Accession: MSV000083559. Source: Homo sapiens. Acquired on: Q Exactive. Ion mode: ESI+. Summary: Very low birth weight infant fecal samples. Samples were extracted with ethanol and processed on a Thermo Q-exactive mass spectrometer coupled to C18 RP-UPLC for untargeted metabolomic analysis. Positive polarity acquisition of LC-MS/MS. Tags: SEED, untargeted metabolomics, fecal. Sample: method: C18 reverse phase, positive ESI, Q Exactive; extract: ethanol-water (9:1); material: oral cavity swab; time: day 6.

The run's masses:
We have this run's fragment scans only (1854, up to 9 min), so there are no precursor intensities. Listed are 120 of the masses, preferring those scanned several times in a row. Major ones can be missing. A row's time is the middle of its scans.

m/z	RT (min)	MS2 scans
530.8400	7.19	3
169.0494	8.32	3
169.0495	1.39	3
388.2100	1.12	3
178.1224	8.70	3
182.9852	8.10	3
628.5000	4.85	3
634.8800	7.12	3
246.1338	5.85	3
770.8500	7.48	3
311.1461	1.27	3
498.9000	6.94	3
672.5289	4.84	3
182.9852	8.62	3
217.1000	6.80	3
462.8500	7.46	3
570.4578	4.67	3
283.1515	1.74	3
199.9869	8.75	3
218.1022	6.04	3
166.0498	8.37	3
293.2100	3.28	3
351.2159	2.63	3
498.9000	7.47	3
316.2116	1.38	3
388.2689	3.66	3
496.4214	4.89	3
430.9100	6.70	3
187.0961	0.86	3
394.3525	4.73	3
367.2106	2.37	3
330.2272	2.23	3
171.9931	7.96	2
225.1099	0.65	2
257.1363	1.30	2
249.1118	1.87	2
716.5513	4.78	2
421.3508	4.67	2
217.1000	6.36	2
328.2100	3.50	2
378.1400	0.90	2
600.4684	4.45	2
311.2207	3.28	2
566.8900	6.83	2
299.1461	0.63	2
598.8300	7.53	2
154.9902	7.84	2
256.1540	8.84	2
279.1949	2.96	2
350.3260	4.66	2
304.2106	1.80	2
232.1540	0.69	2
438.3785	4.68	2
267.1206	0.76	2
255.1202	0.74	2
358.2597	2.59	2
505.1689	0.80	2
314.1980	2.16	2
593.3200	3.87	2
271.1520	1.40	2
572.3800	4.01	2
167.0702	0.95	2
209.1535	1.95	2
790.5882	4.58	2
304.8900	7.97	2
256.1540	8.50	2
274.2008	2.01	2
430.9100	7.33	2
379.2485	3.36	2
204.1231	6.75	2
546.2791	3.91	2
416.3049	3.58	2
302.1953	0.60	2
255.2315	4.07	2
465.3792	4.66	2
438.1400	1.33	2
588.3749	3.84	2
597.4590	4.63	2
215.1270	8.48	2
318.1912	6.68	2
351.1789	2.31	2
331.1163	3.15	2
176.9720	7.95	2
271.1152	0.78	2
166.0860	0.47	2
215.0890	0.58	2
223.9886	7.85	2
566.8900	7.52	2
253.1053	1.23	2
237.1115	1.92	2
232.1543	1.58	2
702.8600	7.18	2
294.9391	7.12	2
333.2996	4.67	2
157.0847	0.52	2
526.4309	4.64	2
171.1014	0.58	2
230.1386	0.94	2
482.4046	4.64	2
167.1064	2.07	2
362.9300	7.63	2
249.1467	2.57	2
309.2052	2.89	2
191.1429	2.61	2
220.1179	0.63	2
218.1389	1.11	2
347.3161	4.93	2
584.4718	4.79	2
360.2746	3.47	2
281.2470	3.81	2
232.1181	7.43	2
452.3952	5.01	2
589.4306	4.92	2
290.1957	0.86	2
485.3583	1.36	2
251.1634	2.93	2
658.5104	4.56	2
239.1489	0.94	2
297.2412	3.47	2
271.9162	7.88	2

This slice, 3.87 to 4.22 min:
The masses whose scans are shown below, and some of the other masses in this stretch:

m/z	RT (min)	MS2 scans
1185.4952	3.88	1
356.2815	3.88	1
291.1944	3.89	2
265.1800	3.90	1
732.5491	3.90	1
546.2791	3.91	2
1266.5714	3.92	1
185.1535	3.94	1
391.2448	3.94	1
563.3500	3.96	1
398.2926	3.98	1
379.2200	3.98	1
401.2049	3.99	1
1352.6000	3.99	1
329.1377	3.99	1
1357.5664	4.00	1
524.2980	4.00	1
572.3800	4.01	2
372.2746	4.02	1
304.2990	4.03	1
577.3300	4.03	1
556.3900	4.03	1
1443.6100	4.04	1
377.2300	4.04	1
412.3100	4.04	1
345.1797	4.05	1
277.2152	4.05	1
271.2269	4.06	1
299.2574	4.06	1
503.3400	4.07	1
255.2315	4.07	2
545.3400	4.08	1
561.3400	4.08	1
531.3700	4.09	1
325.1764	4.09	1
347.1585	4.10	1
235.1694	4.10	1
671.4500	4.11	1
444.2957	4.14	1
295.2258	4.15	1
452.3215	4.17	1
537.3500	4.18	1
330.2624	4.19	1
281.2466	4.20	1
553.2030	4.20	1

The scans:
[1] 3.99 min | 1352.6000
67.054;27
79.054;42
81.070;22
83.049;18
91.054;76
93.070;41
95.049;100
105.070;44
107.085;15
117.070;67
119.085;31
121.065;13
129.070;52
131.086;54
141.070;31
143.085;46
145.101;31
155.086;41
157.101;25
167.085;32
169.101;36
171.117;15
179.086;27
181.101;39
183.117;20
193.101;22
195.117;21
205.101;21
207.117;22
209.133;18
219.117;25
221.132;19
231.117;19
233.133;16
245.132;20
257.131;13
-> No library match. Formula: undetermined. Small ions: 171.117 C13H15+, 169.101 C13H13+, 157.101 C12H13+, 155.086 C12H11+, 145.101 C11H13+, 143.085 C11H11+, 141.070 C11H9+, 131.086 C10H11+, 129.070 C10H9+, 121.065 C8H9O+, 119.085 C9H11+, 117.070 C9H9+, 107.085 C8H11+, 105.070 C8H9+, 93.070 C7H9+, 91.054 C7H7+, 83.049 C5H7O+, 81.070 C6H9+, 79.054 C6H7+, 67.054 C5H7+. Possible markers: 91.054 (benzyl or tropylium).

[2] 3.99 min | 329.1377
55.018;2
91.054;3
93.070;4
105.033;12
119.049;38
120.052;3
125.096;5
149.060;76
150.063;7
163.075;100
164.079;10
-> Tentatively 2-(2-benzoyloxyethoxy)ethyl 4-methylbenzoate, Cc1ccc(C(=O)OCCOCCOC(=O)c2ccccc2)cc1 (C19H20O5, [M+H]+). Confidence 0.61. Likely class: Benzene and substituted derivatives.
Possible structures for C19H20O5 [M+H]+ (probability):
  2-(2-benzoyloxyethoxy)ethyl 4-methylbenzoate, Cc1ccc(C(=O)OCCOCCOC(=O)c2ccccc2)cc1 (61%)
  something else (39%)
Fragment ions:
  105.033 C7H5O+
  119.049 C8H7O+
  149.060 C9H9O2+
  163.075 C10H11O2+

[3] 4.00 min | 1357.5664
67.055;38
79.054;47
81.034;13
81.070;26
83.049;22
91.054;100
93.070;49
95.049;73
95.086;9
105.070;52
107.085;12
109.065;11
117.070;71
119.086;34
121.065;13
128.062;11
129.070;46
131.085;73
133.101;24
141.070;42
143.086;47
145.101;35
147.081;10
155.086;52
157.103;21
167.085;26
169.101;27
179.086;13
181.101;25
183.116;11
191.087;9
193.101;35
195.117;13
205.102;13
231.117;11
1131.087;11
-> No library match. Formula: undetermined. Small ions: 169.101 C13H13+, 155.086 C12H11+, 145.101 C11H13+, 143.086 C11H11+, 141.070 C11H9+, 133.101 C10H13+, 131.085 C10H11+, 129.070 C10H9+, 121.065 C8H9O+, 119.086 C9H11+, 117.070 C9H9+, 109.065 C7H9O+, 107.085 C8H11+, 105.070 C8H9+, 95.086 C7H11+, 93.070 C7H9+, 91.054 C7H7+, 81.070 C6H9+, 81.034 C5H5O+, 79.054 C6H7+, 67.055 C5H7+. Possible markers: 91.054 (benzyl or tropylium).

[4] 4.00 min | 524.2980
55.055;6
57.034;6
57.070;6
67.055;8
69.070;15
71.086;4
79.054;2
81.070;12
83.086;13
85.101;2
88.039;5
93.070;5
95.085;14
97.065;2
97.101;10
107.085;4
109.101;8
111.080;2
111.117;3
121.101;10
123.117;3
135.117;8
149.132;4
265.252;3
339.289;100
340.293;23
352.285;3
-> Ion formula C24H47NO9P+; adduct and structure open. Confidence 1.00. Likely class: Glycerophospholipids.
Fragment ions:
  55.055 C4H7+
  57.034 C3H5O+
  57.070 C4H9+
  67.055 C5H7+
  69.070 C5H9+
  81.070 C6H9+
  83.086 C6H11+
  88.039 C3H6NO2+
  93.070 C7H9+
  95.085 C7H11+
  97.101 C7H13+
  107.085 C8H11+
  109.101 C8H13+
  135.117 C10H15+
  339.289 C21H39O3+

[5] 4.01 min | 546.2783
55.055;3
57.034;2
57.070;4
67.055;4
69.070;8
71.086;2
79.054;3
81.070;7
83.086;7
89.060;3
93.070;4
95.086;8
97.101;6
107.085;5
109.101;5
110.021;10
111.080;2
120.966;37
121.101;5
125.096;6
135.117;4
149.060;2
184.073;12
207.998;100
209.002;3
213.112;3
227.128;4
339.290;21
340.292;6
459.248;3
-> Likely the lipid LPS 18:1 (C24H46NO9P, [M+Na]+). Confidence 0.88.
Fragment ions:
  67.055 C5H7+
  69.070 C5H9+
  81.070 C6H9+
  83.086 C6H11+
  93.070 C7H9+
  95.086 C7H11+
  97.101 C7H13+
  107.085 C8H11+
  109.101 C8H13+
  110.021 C3H5NNaO2+
  207.998 C3H8NNaO6P+
  339.290 C21H39O3+

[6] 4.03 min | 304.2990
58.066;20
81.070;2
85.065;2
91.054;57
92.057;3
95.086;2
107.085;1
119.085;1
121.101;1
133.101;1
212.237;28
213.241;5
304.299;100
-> Tentatively Benzododecinium, CCCCCCCCCCCC[N+](C)(C)Cc1ccccc1 or a related isomer (C21H38N, [M]+). Confidence 0.53. Likely class: Benzene and substituted derivatives.
Fragment ions:
  58.066 C3H8N+
  91.054 C7H7+
  212.237 C14H30N+
  304.299 C21H38N+ precursor

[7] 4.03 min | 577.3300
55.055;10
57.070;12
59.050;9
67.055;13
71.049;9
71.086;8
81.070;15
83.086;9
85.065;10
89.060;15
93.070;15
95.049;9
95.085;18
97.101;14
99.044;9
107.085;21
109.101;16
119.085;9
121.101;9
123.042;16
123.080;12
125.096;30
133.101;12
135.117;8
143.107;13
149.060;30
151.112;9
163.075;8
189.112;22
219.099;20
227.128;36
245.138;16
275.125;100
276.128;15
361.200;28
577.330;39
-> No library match. Formula: undetermined. Small ions: 143.107 C8H15O2+, 135.117 C10H15+, 133.101 C10H13+, 119.085 C9H11+, 109.101 C8H13+, 107.085 C8H11+, 97.101 C7H13+, 95.085 C7H11+, 93.070 C7H9+, 89.060 C4H9O2+, 83.086 C6H11+, 81.070 C6H9+, 71.086 C5H11+, 71.049 C4H7O+, 67.055 C5H7+, 59.050 C3H7O+, 57.070 C4H9+, 55.055 C4H7+. Possible markers: 89.060 (polyethylene glycol unit).

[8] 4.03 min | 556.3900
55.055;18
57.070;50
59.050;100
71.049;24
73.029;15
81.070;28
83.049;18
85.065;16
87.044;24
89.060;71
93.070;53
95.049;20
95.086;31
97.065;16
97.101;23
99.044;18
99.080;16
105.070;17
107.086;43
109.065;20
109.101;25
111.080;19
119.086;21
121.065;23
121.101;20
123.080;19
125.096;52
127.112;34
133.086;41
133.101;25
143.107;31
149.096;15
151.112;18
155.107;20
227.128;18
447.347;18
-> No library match. Formula: undetermined. Small ions: 155.107 C9H15O2+, 151.112 C10H15O+, 149.096 C10H13O+, 133.101 C10H13+, 119.086 C9H11+, 109.101 C8H13+, 107.086 C8H11+, 105.070 C8H9+, 97.101 C7H13+, 95.086 C7H11+, 93.070 C7H9+, 89.060 C4H9O2+, 87.044 C4H7O2+, 85.065 C5H9O+, 83.049 C5H7O+, 81.070 C6H9+, 73.029 C3H5O2+, 71.049 C4H7O+, 59.050 C3H7O+, 57.070 C4H9+, 55.055 C4H7+. Possible markers: 89.060 (polyethylene glycol unit).

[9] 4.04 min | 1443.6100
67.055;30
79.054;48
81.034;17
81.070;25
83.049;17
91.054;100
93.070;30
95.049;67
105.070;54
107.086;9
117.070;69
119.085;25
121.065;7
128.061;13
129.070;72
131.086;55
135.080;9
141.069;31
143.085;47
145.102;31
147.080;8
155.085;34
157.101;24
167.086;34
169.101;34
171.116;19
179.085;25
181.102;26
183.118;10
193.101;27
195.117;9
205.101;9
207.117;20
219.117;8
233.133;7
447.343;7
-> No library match. Formula: undetermined. Small ions: 171.116 C13H15+, 169.101 C13H13+, 157.101 C12H13+, 155.085 C12H11+, 145.102 C11H13+, 143.085 C11H11+, 141.069 C11H9+, 131.086 C10H11+, 129.070 C10H9+, 119.085 C9H11+, 117.070 C9H9+, 107.086 C8H11+, 105.070 C8H9+, 93.070 C7H9+, 91.054 C7H7+, 83.049 C5H7O+, 81.070 C6H9+, 81.034 C5H5O+, 79.054 C6H7+, 67.055 C5H7+. Possible markers: 91.054 (benzyl or tropylium).

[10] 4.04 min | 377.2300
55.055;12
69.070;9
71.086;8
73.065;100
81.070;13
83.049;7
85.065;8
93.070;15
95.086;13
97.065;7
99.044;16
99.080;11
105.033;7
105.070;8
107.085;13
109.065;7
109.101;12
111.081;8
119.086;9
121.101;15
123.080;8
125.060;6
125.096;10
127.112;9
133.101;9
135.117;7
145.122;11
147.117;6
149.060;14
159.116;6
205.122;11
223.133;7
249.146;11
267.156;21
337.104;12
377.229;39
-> Best ion formula, uncertain: C20H34NaO5+. Confidence 0.74.
Fragment ions:
  55.055 C4H7+
  69.070 C5H9+
  71.086 C5H11+
  73.065 C4H9O+
  81.070 C6H9+
  83.049 C5H7O+
  85.065 C5H9O+
  93.070 C7H9+
  95.086 C7H11+
  97.065 C6H9O+
  99.044 C5H7O2+
  99.080 C6H11O+
  105.033 C7H5O+
  105.070 C8H9+
  107.085 C8H11+
  109.065 C7H9O+
  109.101 C8H13+
  111.081 C7H11O+
  119.086 C9H11+
  125.060 C7H9O2+
  127.112 C8H15O+
  133.101 C10H13+
  135.117 C10H15+
  145.122 C8H17O2+
  147.117 C11H15+
  149.060 C9H9O2+
  159.116 C12H15+
  205.122 C13H17O2+
  223.133 C13H19O3+
  249.146 C13H22NaO3+
  267.156 C13H24NaO4+
  377.229 C20H34NaO5+ precursor

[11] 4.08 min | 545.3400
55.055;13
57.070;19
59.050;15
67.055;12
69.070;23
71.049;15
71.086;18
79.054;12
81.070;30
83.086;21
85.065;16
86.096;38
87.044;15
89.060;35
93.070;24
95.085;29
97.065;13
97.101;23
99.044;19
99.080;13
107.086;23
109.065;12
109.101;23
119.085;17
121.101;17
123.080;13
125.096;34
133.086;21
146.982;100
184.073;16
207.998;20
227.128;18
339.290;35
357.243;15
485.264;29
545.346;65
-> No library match. Formula: undetermined. Small ions: 119.085 C9H11+, 109.101 C8H13+, 107.086 C8H11+, 97.101 C7H13+, 95.085 C7H11+, 93.070 C7H9+, 89.060 C4H9O2+, 87.044 C4H7O2+, 86.096 C5H12N+, 85.065 C5H9O+, 83.086 C6H11+, 81.070 C6H9+, 79.054 C6H7+, 71.086 C5H11+, 71.049 C4H7O+, 69.070 C5H9+, 67.055 C5H7+, 59.050 C3H7O+, 57.070 C4H9+, 55.055 C4H7+. Possible markers: 89.060 (polyethylene glycol unit).

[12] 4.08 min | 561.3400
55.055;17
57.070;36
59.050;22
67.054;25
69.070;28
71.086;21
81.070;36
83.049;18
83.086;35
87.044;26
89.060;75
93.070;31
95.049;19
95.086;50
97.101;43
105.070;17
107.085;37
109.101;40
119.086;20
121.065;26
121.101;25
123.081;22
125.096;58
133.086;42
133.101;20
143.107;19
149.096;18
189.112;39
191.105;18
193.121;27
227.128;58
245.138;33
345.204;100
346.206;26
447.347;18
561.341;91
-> Ion C30H50NaO8+, likely [M+Na]+ of C30H50O8; structure open. Confidence 0.79.
Fragment ions:
  55.055 C4H7+
  57.070 C4H9+
  59.050 C3H7O+
  67.054 C5H7+
  69.070 C5H9+
  71.086 C5H11+
  81.070 C6H9+
  83.049 C5H7O+
  83.086 C6H11+
  87.044 C4H7O2+
  93.070 C7H9+
  95.049 C6H7O+
  95.086 C7H11+
  97.101 C7H13+
  105.070 C8H9+
  107.085 C8H11+
  109.101 C8H13+
  119.086 C9H11+
  121.065 C8H9O+
  133.101 C10H13+
  143.107 C8H15O2+
  149.096 C10H13O+
  189.112 C9H17O4+
  191.105 C10H16NaO2+
  193.121 C10H18NaO2+
  227.128 C12H19O4+
  245.138 C12H21O5+
  345.204 C19H30NaO4+
  447.347 C28H47O4+
  561.341 C30H50NaO8+ precursor

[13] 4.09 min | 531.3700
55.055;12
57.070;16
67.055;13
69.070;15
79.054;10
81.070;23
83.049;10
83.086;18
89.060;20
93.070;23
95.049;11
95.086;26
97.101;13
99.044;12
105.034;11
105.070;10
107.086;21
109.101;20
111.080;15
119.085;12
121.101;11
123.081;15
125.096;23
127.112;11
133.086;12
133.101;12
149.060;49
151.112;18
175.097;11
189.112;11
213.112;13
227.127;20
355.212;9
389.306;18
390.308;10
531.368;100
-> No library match. Formula: undetermined. Small ions: 133.101 C10H13+, 127.112 C8H15O+, 119.085 C9H11+, 109.101 C8H13+, 107.086 C8H11+, 105.070 C8H9+, 97.101 C7H13+, 95.086 C7H11+, 93.070 C7H9+, 89.060 C4H9O2+, 83.086 C6H11+, 83.049 C5H7O+, 81.070 C6H9+, 79.054 C6H7+, 69.070 C5H9+, 67.055 C5H7+, 57.070 C4H9+, 55.055 C4H7+. Possible markers: 89.060 (polyethylene glycol unit).

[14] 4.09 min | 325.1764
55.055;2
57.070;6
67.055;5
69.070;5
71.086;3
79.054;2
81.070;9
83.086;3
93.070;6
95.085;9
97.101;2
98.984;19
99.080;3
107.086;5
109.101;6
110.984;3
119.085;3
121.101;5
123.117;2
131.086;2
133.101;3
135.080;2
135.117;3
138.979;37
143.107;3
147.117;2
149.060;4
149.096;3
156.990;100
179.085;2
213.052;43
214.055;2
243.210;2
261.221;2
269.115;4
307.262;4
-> Ion C14H30O6P+, likely [M+H]+ of C14H29O6P; structure open. Confidence 0.87. Likely class: Organic phosphonic acids and derivatives.
Fragment ions:
  57.070 C4H9+
  67.055 C5H7+
  69.070 C5H9+
  81.070 C6H9+
  93.070 C7H9+
  95.085 C7H11+
  98.984 H4O4P+
  107.086 C8H11+
  109.101 C8H13+
  138.979 C2H4O5P+
  156.990 C2H6O6P+
  213.052 C6H14O6P+
  269.115 C10H22O6P+

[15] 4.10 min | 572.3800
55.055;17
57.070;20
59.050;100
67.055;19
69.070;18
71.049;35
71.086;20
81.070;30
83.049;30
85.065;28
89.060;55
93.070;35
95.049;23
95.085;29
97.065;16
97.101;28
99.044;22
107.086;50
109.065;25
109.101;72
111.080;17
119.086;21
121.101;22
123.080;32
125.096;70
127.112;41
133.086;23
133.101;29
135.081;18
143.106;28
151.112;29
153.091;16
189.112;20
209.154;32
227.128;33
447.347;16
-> Best ion formula, uncertain: C30H54NO9+. Another ion of the same compound would help confirm this. Confidence 0.62.
Fragment ions:
  55.055 C4H7+
  57.070 C4H9+
  59.050 C3H7O+
  67.055 C5H7+
  69.070 C5H9+
  71.049 C4H7O+
  71.086 C5H11+
  81.070 C6H9+
  83.049 C5H7O+
  85.065 C5H9O+
  89.060 C4H9O2+
  93.070 C7H9+
  95.049 C6H7O+
  95.085 C7H11+
  97.065 C6H9O+
  97.101 C7H13+
  99.044 C5H7O2+
  107.086 C8H11+
  109.065 C7H9O+
  109.101 C8H13+
  111.080 C7H11O+
  119.086 C9H11+
  127.112 C8H15O+
  133.086 C6H13O3+
  133.101 C10H13+
  135.081 C9H11O+
  143.106 C8H15O2+
  151.112 C10H15O+
  153.091 C9H13O2+
  189.112 C9H17O4+
  209.154 C13H21O2+
  227.128 C12H19O4+
  447.347 C28H47O4+

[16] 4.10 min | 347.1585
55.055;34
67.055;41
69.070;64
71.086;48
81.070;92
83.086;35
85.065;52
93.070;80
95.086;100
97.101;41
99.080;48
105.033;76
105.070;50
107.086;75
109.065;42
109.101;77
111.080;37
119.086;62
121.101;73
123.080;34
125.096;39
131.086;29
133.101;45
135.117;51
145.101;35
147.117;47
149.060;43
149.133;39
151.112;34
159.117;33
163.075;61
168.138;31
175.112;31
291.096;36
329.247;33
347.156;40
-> Elutes with scan 14, and the two masses fit one molecule, C14H29O6P, as [M+H]+ there and [M+Na]+ here. The ion is then C14H29NaO6P+.
Possible structures for C14H29O6P [M+Na]+ (probability):
  CCCCOC(=O)COP(=O)(OCCCC)OCCCC (in silico) (16%)
  something else (84%)
Fragment ions:
  55.055 C4H7+
  67.055 C5H7+
  69.070 C5H9+
  71.086 C5H11+
  81.070 C6H9+
  83.086 C6H11+
  85.065 C5H9O+
  93.070 C7H9+
  95.086 C7H11+
  97.101 C7H13+
  99.080 C6H11O+
  105.033 C7H5O+
  105.070 C8H9+
  107.086 C8H11+
  109.065 C7H9O+
  109.101 C8H13+
  111.080 C7H11O+
  119.086 C9H11+
  131.086 C10H11+
  133.101 C10H13+
  135.117 C10H15+
  145.101 C11H13+
  147.117 C11H15+
  149.060 C9H9O2+
  149.133 C11H17+
  151.112 C10H15O+
  159.117 C12H15+
  163.075 C10H11O2+
  175.112 C12H15O+
  291.096 C10H21NaO6P+
  347.156 C14H29NaO6P+ precursor

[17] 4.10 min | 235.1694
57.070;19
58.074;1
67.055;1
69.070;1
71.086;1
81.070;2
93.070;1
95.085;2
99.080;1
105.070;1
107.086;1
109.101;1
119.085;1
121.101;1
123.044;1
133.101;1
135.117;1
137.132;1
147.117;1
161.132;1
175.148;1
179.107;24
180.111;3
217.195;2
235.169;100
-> Likely 3,5-Ditert-butyl-4-hydroxybenzaldehyde, CC(C)(C)c1cc(C=O)cc(C(C)(C)C)c1O (C15H22O2, [M+H]+). Confidence 0.85.
Possible structures for C15H22O2 [M+H]+ (probability):
  3,5-Ditert-butyl-4-hydroxybenzaldehyde, CC(C)(C)c1cc(C=O)cc(C(C)(C)C)c1O (85%)
  3,5-Di-tert-butylsalicylaldehyde, CC(C)(C)c1cc(C=O)c(O)c(C(C)(C)C)c1 (6%)
  something else (9%)
Fragment ions:
  57.070 C4H9+
  71.086 C5H11+
  81.070 C6H9+
  95.085 C7H11+
  99.080 C6H11O+
  109.101 C8H13+
  119.085 C9H11+
  123.044 C7H7O2+
  133.101 C10H13+
  147.117 C11H15+
  179.107 C11H15O2+
  235.169 C15H23O2+ precursor

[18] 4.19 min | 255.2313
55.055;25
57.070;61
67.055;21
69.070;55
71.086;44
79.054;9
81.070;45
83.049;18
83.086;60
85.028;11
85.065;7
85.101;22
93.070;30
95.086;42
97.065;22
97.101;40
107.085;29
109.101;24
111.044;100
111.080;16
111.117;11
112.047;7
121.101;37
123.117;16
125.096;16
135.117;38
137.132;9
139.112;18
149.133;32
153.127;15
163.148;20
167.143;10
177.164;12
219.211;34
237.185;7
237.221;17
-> Ion formula C16H31O2+; adduct and structure open. Confidence 1.00. Likely class: Fatty Acyls.
Fragment ions:
  55.055 C4H7+
  57.070 C4H9+
  67.055 C5H7+
  69.070 C5H9+
  71.086 C5H11+
  79.054 C6H7+
  81.070 C6H9+
  83.049 C5H7O+
  83.086 C6H11+
  85.028 C4H5O2+
  85.065 C5H9O+
  85.101 C6H13+
  93.070 C7H9+
  95.086 C7H11+
  97.065 C6H9O+
  97.101 C7H13+
  107.085 C8H11+
  109.101 C8H13+
  111.080 C7H11O+
  111.117 C8H15+
  123.117 C9H15+
  135.117 C10H15+
  137.132 C10H17+
  139.112 C9H15O+
  153.127 C10H17O+
  167.143 C11H19O+
  177.164 C13H21+
  219.211 C16H27+
  237.221 C16H29O+

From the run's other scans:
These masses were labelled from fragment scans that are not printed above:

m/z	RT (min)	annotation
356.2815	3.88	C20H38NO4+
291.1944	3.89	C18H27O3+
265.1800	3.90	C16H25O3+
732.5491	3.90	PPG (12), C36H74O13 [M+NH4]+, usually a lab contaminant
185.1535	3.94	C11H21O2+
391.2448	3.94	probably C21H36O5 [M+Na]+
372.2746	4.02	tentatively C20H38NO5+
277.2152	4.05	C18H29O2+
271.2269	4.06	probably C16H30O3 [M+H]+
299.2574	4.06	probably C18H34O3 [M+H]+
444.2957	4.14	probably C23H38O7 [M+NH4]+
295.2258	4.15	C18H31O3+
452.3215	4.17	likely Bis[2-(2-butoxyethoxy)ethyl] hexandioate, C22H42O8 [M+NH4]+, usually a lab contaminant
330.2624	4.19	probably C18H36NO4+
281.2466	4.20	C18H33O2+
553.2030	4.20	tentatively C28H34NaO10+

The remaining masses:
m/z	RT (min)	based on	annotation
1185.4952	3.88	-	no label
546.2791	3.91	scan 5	likely LPS 18:1, C24H46NO9P [M+Na]+
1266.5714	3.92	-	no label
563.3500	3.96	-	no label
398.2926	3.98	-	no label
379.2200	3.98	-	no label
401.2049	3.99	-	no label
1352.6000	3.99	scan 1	no label
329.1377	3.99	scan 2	tentatively 2-(2-benzoyloxyethoxy)ethyl 4-methylbenzoate, C19H20O5 [M+H]+, usually a lab contaminant
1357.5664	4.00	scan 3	no label
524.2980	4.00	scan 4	C24H47NO9P+
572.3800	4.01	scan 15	tentatively C30H54NO9+
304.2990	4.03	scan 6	tentatively Benzododecinium or an isomer, C21H38N [M]+, usually a lab contaminant
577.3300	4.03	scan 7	no label
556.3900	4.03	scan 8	no label
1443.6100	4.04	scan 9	no label
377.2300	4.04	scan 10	tentatively C20H34NaO5+
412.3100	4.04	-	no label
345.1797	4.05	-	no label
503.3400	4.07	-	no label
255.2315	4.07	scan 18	C16H31O2+
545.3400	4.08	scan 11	no label
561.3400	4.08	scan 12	probably C30H50O8 [M+Na]+
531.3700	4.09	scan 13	no label
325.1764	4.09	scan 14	probably C14H29O6P [M+H]+
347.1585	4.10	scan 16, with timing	probably [M+Na]+ of the molecule that gives 325.1764 (C14H29O6P)
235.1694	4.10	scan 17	likely 3,5-Ditert-butyl-4-hydroxybenzaldehyde, C15H22O2 [M+H]+, usually a lab contaminant
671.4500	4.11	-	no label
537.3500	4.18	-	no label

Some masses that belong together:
- At 4.09 min, 2 masses probably come from one molecule, C14H29O6P: 325.1764 [M+H]+ and 347.1585 [M+Na]+.